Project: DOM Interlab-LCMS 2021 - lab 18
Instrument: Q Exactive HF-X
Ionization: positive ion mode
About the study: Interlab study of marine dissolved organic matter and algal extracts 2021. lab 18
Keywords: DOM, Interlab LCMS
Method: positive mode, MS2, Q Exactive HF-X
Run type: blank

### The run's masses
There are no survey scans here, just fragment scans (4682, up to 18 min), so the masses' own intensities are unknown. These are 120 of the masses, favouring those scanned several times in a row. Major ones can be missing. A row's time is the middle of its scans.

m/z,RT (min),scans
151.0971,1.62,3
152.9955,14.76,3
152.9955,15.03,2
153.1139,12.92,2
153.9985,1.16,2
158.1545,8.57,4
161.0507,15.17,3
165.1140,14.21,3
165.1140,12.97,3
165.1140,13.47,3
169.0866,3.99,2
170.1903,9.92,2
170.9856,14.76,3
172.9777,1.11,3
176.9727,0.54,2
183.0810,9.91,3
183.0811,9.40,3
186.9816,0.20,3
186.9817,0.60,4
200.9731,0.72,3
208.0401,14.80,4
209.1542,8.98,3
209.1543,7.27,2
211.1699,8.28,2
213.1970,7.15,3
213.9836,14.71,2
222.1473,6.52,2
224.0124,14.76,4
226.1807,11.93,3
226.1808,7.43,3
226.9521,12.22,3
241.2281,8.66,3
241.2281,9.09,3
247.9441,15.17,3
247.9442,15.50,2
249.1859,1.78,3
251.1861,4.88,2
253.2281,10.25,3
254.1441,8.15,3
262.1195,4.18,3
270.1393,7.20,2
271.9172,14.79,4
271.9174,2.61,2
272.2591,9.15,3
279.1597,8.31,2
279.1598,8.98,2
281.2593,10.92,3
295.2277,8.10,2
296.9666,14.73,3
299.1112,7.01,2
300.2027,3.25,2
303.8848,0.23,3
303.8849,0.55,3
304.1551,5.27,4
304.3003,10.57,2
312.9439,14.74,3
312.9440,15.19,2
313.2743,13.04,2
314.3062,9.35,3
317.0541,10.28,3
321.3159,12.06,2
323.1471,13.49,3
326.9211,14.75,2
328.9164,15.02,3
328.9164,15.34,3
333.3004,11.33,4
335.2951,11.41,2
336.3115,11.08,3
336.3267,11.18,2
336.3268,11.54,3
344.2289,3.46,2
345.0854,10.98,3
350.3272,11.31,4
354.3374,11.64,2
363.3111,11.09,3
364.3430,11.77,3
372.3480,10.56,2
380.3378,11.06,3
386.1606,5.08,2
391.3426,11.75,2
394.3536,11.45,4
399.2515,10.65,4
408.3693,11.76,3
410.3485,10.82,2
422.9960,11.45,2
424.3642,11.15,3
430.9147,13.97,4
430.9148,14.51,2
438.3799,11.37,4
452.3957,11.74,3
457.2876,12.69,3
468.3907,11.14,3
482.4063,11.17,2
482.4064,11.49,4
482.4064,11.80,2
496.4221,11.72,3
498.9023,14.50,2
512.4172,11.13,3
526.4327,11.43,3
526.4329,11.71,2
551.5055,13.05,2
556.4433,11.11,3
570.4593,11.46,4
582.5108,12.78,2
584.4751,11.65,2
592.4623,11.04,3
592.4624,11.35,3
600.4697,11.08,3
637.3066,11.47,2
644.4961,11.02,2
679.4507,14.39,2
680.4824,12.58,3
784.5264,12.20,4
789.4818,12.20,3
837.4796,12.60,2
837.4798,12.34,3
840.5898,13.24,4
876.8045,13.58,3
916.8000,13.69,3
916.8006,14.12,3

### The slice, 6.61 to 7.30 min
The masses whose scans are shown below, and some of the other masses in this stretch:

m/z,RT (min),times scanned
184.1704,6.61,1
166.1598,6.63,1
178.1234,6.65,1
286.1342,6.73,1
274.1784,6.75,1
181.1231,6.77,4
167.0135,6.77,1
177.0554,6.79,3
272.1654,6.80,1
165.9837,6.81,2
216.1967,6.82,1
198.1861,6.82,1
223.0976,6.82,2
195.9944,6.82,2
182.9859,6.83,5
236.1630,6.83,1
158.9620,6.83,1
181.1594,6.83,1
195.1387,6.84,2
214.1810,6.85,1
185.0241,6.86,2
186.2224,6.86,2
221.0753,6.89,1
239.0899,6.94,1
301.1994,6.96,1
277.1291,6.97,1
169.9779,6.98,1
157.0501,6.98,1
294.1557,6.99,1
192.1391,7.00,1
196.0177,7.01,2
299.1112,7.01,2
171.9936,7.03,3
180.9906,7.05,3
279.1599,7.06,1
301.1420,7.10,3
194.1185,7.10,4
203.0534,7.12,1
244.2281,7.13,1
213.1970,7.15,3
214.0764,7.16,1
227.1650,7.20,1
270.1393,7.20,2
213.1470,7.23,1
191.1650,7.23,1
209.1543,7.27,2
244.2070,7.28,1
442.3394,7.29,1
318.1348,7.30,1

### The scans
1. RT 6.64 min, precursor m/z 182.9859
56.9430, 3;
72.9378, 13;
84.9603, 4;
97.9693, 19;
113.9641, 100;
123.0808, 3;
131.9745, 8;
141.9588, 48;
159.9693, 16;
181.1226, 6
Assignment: Likely inorganic or metal-containing ion.

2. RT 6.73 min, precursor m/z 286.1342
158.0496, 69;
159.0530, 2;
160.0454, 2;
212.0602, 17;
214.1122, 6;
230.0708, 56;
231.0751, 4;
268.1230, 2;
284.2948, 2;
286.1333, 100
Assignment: C11H20N5O2S+; most likely C11H19N5O2S as [M+H]+. No structure assigned.
Annotated peaks:
286.1333 C11H20N5O2S+ (precursor)
230.0708 C7H12N5O2S+ loss of C4H8
214.1122 C8H16N5S+ loss of C3H4O2
212.0602 C7H10N5OS+ loss of C4H10O
Candidates for C11H19N5O2S [M+H]+, with the chance of each:
CSc1nc(NCCC(=O)O)nc(NC(C)(C)C)n1 (in silico), p=0.06
CNc1nc(NC(C)(C)C)nc(SCCC(=O)O)n1, p=0.06
other, p=0.88

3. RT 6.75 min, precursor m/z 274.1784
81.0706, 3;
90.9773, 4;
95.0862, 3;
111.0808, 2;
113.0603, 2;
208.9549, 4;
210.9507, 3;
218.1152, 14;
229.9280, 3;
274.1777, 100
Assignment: Losses from the precursor: C4H8 to 218.1152. By mass alone: 113.0603 C6H9O2+, 111.0808 C7H11O+, 95.0862 C7H11+, 81.0706 C6H9+.

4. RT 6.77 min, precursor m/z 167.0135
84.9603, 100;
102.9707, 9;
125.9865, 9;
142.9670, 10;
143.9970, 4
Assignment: Likely inorganic or metal-containing ion.

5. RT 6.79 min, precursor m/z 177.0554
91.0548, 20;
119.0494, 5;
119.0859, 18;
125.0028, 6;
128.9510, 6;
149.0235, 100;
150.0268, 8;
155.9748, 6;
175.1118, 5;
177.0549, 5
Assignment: Ion formula probably C10H9O3+. May be an in-source fragment.
Annotated peaks:
177.0549 C10H9O3+ (precursor)
149.0235 C8H5O3+ loss of C2H4
119.0494 C8H7O+ loss of C2H2O2
91.0548 C7H7+ loss of C3H2O3

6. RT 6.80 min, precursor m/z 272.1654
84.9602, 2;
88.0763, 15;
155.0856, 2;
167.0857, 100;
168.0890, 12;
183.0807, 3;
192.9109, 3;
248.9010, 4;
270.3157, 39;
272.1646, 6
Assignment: Likely Diphenhydramine-N-oxide, C[N+](C)([O-])CCOC(c1ccccc1)c1ccccc1 (C17H21NO2, [M+H]+). Class: Benzene and substituted derivatives.
Annotated peaks:
272.1646 C17H22NO2+ (precursor)
167.0857 C13H11+ from *C(c1ccccc1)c1ccccc1
88.0763 C4H10NO+ from *CC[N+](C)(C)[O-]
Candidates for C17H21NO2 [M+H]+, with the chance of each:
Diphenhydramine-N-oxide, C[N+](C)([O-])CCOC(c1ccccc1)c1ccccc1, p=0.89
other, p=0.11

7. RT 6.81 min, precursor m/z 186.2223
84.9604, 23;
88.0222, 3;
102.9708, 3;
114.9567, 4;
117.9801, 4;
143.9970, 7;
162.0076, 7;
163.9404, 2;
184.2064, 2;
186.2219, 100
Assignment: Ion formula probably C12H28N+. The call may need more than this one scan.

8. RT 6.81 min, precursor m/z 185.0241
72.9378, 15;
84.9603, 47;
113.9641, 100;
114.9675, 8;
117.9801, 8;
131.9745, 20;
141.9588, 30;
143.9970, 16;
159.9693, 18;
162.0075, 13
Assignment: Likely inorganic or metal-containing ion.

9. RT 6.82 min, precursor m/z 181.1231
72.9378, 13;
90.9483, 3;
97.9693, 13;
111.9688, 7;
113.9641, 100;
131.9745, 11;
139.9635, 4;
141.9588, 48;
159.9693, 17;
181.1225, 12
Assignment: Likely inorganic or metal-containing ion. This scan alone may not settle the call.

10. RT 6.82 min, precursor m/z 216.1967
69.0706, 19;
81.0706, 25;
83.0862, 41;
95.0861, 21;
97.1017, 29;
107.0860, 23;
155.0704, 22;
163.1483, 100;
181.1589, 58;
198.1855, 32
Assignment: Composition C12H26NO2+; not identified further.
Annotated peaks:
198.1855 C12H24NO+ loss of H2O
181.1589 C12H21O+ loss of H2O + NH3
163.1483 C12H19+ loss of 2 H2O + NH3
107.0860 C8H11+
97.1017 C7H13+
95.0861 C7H11+
83.0862 C6H11+
81.0706 C6H9+
69.0706 C5H9+

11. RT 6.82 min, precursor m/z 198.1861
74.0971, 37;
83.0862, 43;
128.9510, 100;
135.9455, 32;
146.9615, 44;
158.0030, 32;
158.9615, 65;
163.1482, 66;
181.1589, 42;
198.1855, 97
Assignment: Composition C12H24NO+; not identified further. This ion alone may not settle the call.
Annotated peaks:
198.1855 C12H24NO+ (precursor)
181.1589 C12H21O+ loss of NH3
163.1482 C12H19+ loss of H2O + NH3
83.0862 C6H11+
74.0971 C4H12N+

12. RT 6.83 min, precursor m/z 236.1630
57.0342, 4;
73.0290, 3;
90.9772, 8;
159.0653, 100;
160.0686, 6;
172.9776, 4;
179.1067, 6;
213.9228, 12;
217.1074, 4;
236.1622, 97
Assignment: Ion formula probably C12H23NNaO2+. This ion alone may not settle the call.

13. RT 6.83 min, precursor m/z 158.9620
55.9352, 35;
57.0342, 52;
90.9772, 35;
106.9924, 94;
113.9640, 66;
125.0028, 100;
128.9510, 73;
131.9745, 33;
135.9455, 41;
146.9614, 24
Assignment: Likely salt cluster ion.

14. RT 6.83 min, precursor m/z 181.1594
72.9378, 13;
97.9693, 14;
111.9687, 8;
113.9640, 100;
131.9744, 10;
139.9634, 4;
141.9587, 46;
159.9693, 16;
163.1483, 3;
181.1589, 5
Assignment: Composition C12H21O+; not identified further. May be an in-source fragment. Some main peaks are unassigned, so the spectrum may be mixed.

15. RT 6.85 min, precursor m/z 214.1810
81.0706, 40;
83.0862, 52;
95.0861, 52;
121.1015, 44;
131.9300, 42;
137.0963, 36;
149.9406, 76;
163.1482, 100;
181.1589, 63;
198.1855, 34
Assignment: Ion formula probably C12H24NO2+.
Annotated peaks:
137.0963 C9H13O+
121.1015 C9H13+
95.0861 C7H11+
83.0862 C6H11+
81.0706 C6H9+

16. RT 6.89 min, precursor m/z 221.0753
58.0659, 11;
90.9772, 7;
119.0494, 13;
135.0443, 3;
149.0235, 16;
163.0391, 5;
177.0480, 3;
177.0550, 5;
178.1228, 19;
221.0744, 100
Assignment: No annotation.

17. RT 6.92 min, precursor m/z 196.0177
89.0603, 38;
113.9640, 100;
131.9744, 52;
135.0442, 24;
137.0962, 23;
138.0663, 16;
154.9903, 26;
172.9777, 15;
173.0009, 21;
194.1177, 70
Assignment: Probably not a sample metabolite as such: iron adduct ion, FeC6H10N3O+.

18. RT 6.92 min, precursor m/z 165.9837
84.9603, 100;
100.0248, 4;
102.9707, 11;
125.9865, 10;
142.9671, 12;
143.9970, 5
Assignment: Likely inorganic or metal-containing ion.

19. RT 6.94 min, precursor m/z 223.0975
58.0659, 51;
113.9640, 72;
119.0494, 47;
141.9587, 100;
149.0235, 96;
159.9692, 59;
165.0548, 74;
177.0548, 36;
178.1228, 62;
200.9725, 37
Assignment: C12H15O4+; most likely C12H14O4 as [M+H]+. No structure assigned.

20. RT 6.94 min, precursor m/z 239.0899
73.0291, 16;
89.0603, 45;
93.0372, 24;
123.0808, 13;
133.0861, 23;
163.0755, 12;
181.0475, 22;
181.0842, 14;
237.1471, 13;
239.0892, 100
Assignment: Ion formula probably C10H16NaO5+. The call may need more than this one scan.
Annotated peaks:
239.0892 C10H16NaO5+ (precursor)
181.0842 C8H14NaO3+ loss of C2H2O2
181.0475 C7H10NaO4+ loss of C3H6O
163.0755 C10H11O2+
133.0861 C6H13O3+
123.0808 C8H11O+
89.0603 C4H9O2+
73.0291 C3H5O2+

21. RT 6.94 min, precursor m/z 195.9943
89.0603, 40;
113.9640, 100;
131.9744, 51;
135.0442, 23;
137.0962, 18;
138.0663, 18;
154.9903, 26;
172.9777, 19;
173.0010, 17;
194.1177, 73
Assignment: No annotation.

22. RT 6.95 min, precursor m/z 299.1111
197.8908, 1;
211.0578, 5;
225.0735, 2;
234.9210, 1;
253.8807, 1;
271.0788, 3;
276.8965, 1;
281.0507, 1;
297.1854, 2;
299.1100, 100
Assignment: Likely Triethyl citrate, CCOC(=O)CC(O)(CC(=O)OCC)C(=O)OCC (C12H20O7, [M+Na]+).

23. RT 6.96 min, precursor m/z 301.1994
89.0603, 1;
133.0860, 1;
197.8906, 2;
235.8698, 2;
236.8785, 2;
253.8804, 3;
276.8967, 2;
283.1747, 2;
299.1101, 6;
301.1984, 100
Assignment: By mass alone: 89.0603 C4H9O2+.

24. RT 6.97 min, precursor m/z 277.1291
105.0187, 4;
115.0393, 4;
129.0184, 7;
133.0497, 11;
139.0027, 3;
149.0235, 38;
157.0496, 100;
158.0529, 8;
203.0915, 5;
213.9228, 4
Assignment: Comes out with scan 22, and the two masses fit one molecule, C12H20O7, as [M+Na]+ there and [M+H]+ here. Triethyl citrate, CCOC(=O)CC(O)(CC(=O)OCC)C(=O)OCC; C12H20O7, [M+H]+. No standard was run.
Annotated peaks:
203.0915 C9H15O5+ loss of C3H6O2
157.0496 C7H9O4+
149.0235 C8H5O3+
133.0497 C5H9O4+
129.0184 C5H5O4+
Candidates for C12H20O7 [M+H]+, with the chance of each:
Triethyl citrate, CCOC(=O)CC(O)(CC(=O)OCC)C(=O)OCC, p=0.91
other, p=0.09

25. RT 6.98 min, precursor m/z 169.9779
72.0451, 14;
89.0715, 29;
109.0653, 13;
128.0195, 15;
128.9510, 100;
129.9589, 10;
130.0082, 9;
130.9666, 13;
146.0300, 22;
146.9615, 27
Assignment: Probably not a sample metabolite as such: iron adduct ion, FeC4H6N2O2+.

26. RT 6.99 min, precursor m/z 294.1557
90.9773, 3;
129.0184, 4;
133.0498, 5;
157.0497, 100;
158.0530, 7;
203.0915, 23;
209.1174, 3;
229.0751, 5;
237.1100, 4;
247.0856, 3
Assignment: Appears at about the same time as scan 22, and together they fit one molecule, C12H20O7, as [M+Na]+ there and [M+NH4]+ here. Likely Triethyl citrate, CCOC(=O)CC(O)(CC(=O)OCC)C(=O)OCC (C12H20O7, [M+NH4]+). Class: Carboxylic acids and derivatives.
Annotated peaks:
203.0915 C9H15O5+ loss of C3H9NO2
157.0497 C7H9O4+
133.0498 C5H9O4+
Candidates for C12H20O7 [M+NH4]+, with the chance of each:
Triethyl citrate, CCOC(=O)CC(O)(CC(=O)OCC)C(=O)OCC, p=0.86
other, p=0.14

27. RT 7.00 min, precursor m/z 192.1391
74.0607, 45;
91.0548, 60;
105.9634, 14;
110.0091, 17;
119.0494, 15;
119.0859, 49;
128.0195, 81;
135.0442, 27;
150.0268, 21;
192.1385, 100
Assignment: C12H18NO+; most likely C12H17NO as [M+H]+. No structure assigned.

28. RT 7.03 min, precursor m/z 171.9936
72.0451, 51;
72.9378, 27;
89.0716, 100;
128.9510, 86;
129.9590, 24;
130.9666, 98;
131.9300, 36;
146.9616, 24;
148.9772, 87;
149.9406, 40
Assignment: Probably not a sample metabolite as such: iron adduct ion, FeC4H8N2O2+.

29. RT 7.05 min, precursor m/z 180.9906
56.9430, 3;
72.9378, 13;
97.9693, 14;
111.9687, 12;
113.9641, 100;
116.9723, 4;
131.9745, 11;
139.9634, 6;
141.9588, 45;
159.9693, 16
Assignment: Likely inorganic or metal-containing ion.

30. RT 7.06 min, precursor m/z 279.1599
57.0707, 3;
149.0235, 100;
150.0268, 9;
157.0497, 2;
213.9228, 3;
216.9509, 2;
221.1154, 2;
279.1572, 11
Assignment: C16H23O4+; most likely C16H22O4 as [M+H]+. No structure assigned.
Annotated peaks:
279.1572 C16H23O4+ (precursor)
149.0235 C8H5O3+

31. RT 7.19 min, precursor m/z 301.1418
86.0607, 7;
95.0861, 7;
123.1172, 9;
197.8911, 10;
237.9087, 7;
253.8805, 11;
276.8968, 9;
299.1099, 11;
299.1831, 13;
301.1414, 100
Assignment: Ion formula probably C16H22NaO4+. The call may need more than this one scan.

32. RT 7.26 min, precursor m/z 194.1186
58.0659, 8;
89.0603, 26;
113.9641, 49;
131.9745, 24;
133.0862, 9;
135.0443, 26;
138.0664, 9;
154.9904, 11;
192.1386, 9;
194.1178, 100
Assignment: Ion formula probably C11H16NO2+.

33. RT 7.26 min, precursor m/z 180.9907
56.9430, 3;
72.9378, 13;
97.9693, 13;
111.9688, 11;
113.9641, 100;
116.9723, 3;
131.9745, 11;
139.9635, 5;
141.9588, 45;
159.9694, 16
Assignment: Likely inorganic or metal-containing ion.

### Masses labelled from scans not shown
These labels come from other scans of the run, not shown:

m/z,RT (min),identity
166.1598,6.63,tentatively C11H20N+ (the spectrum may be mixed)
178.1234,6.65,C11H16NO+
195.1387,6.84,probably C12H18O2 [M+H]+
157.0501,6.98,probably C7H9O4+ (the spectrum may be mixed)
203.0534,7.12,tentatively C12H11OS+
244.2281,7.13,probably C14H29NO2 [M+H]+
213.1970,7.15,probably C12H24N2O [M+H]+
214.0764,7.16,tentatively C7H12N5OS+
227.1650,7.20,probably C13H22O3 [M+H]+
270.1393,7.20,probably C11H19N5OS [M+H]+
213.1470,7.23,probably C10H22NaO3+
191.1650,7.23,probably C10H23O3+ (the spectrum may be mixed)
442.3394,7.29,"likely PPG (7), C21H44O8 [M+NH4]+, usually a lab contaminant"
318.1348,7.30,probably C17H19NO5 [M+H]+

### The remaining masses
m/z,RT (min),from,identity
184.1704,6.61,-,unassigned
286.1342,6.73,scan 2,probably C11H19N5O2S [M+H]+
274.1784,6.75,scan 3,unassigned
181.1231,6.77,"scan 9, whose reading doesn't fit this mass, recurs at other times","unassigned (perhaps background, or a peak's tail)"
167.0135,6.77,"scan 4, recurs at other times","probably an inorganic or metal-containing ion (perhaps background, or a peak's tail)"
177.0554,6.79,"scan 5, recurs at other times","tentatively C10H9O3+ (perhaps background, or a peak's tail)"
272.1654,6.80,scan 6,"likely Diphenhydramine-N-oxide, C17H21NO2 [M+H]+"
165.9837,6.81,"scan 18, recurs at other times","probably an inorganic or metal-containing ion (perhaps background, or a peak's tail)"
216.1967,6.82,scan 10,C12H26NO2+
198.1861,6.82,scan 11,probably C12H24NO+
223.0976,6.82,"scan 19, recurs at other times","probably C12H14O4 [M+H]+ (perhaps background, or a peak's tail)"
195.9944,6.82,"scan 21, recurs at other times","unassigned (perhaps background, or a peak's tail)"
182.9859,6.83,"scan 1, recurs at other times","probably an inorganic or metal-containing ion (perhaps background, or a peak's tail)"
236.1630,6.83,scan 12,tentatively C12H23NNaO2+
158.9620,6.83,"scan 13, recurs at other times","probably a salt cluster ion (perhaps background, or a peak's tail)"
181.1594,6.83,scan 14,probably C12H21O+ (the spectrum may be mixed)
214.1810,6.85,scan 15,tentatively C12H24NO2+
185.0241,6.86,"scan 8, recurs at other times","probably an inorganic or metal-containing ion (perhaps background, or a peak's tail)"
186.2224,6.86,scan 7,tentatively C12H28N+
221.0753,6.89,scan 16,unassigned
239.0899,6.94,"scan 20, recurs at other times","tentatively C10H16NaO5+ (perhaps background, or a peak's tail)"
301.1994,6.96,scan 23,unassigned
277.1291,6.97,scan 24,"Triethyl citrate, C12H20O7 [M+H]+, usually a lab contaminant"
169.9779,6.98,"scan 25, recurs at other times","probably an iron adduct ion (perhaps background, or a peak's tail)"
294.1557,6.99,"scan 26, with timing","probably [M+NH4]+ of the molecule that gives 277.1291 (Triethyl citrate), usually a lab contaminant"
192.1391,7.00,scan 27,probably C12H17NO [M+H]+
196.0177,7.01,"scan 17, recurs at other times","probably an iron adduct ion (perhaps background, or a peak's tail)"
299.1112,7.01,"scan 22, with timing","probably [M+Na]+ of the molecule that gives 277.1291 (Triethyl citrate), usually a lab contaminant"
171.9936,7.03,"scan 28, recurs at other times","probably an iron adduct ion (perhaps background, or a peak's tail)"
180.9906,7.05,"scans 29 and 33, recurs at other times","probably an inorganic or metal-containing ion (perhaps background, or a peak's tail)"
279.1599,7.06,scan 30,probably C16H22O4 [M+H]+
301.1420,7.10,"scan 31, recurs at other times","tentatively C16H22NaO4+ (perhaps background, or a peak's tail)"
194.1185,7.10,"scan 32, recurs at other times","tentatively C11H16NO2+ (perhaps background, or a peak's tail)"
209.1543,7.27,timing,probably [M+H-H2O]+ of the molecule that gives 227.1650 (C13H22O3)
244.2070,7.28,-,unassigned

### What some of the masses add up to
- At 6.97 min, 3 masses probably come from one molecule, Triethyl citrate (C12H20O7), usually a lab contaminant: 277.1291 [M+H]+, 299.1112 [M+Na]+ and 294.1557 [M+NH4]+.
- At 7.20 min, 2 masses probably come from one molecule, C13H22O3: 227.1650 [M+H]+ and 209.1543 [M+H-H2O]+.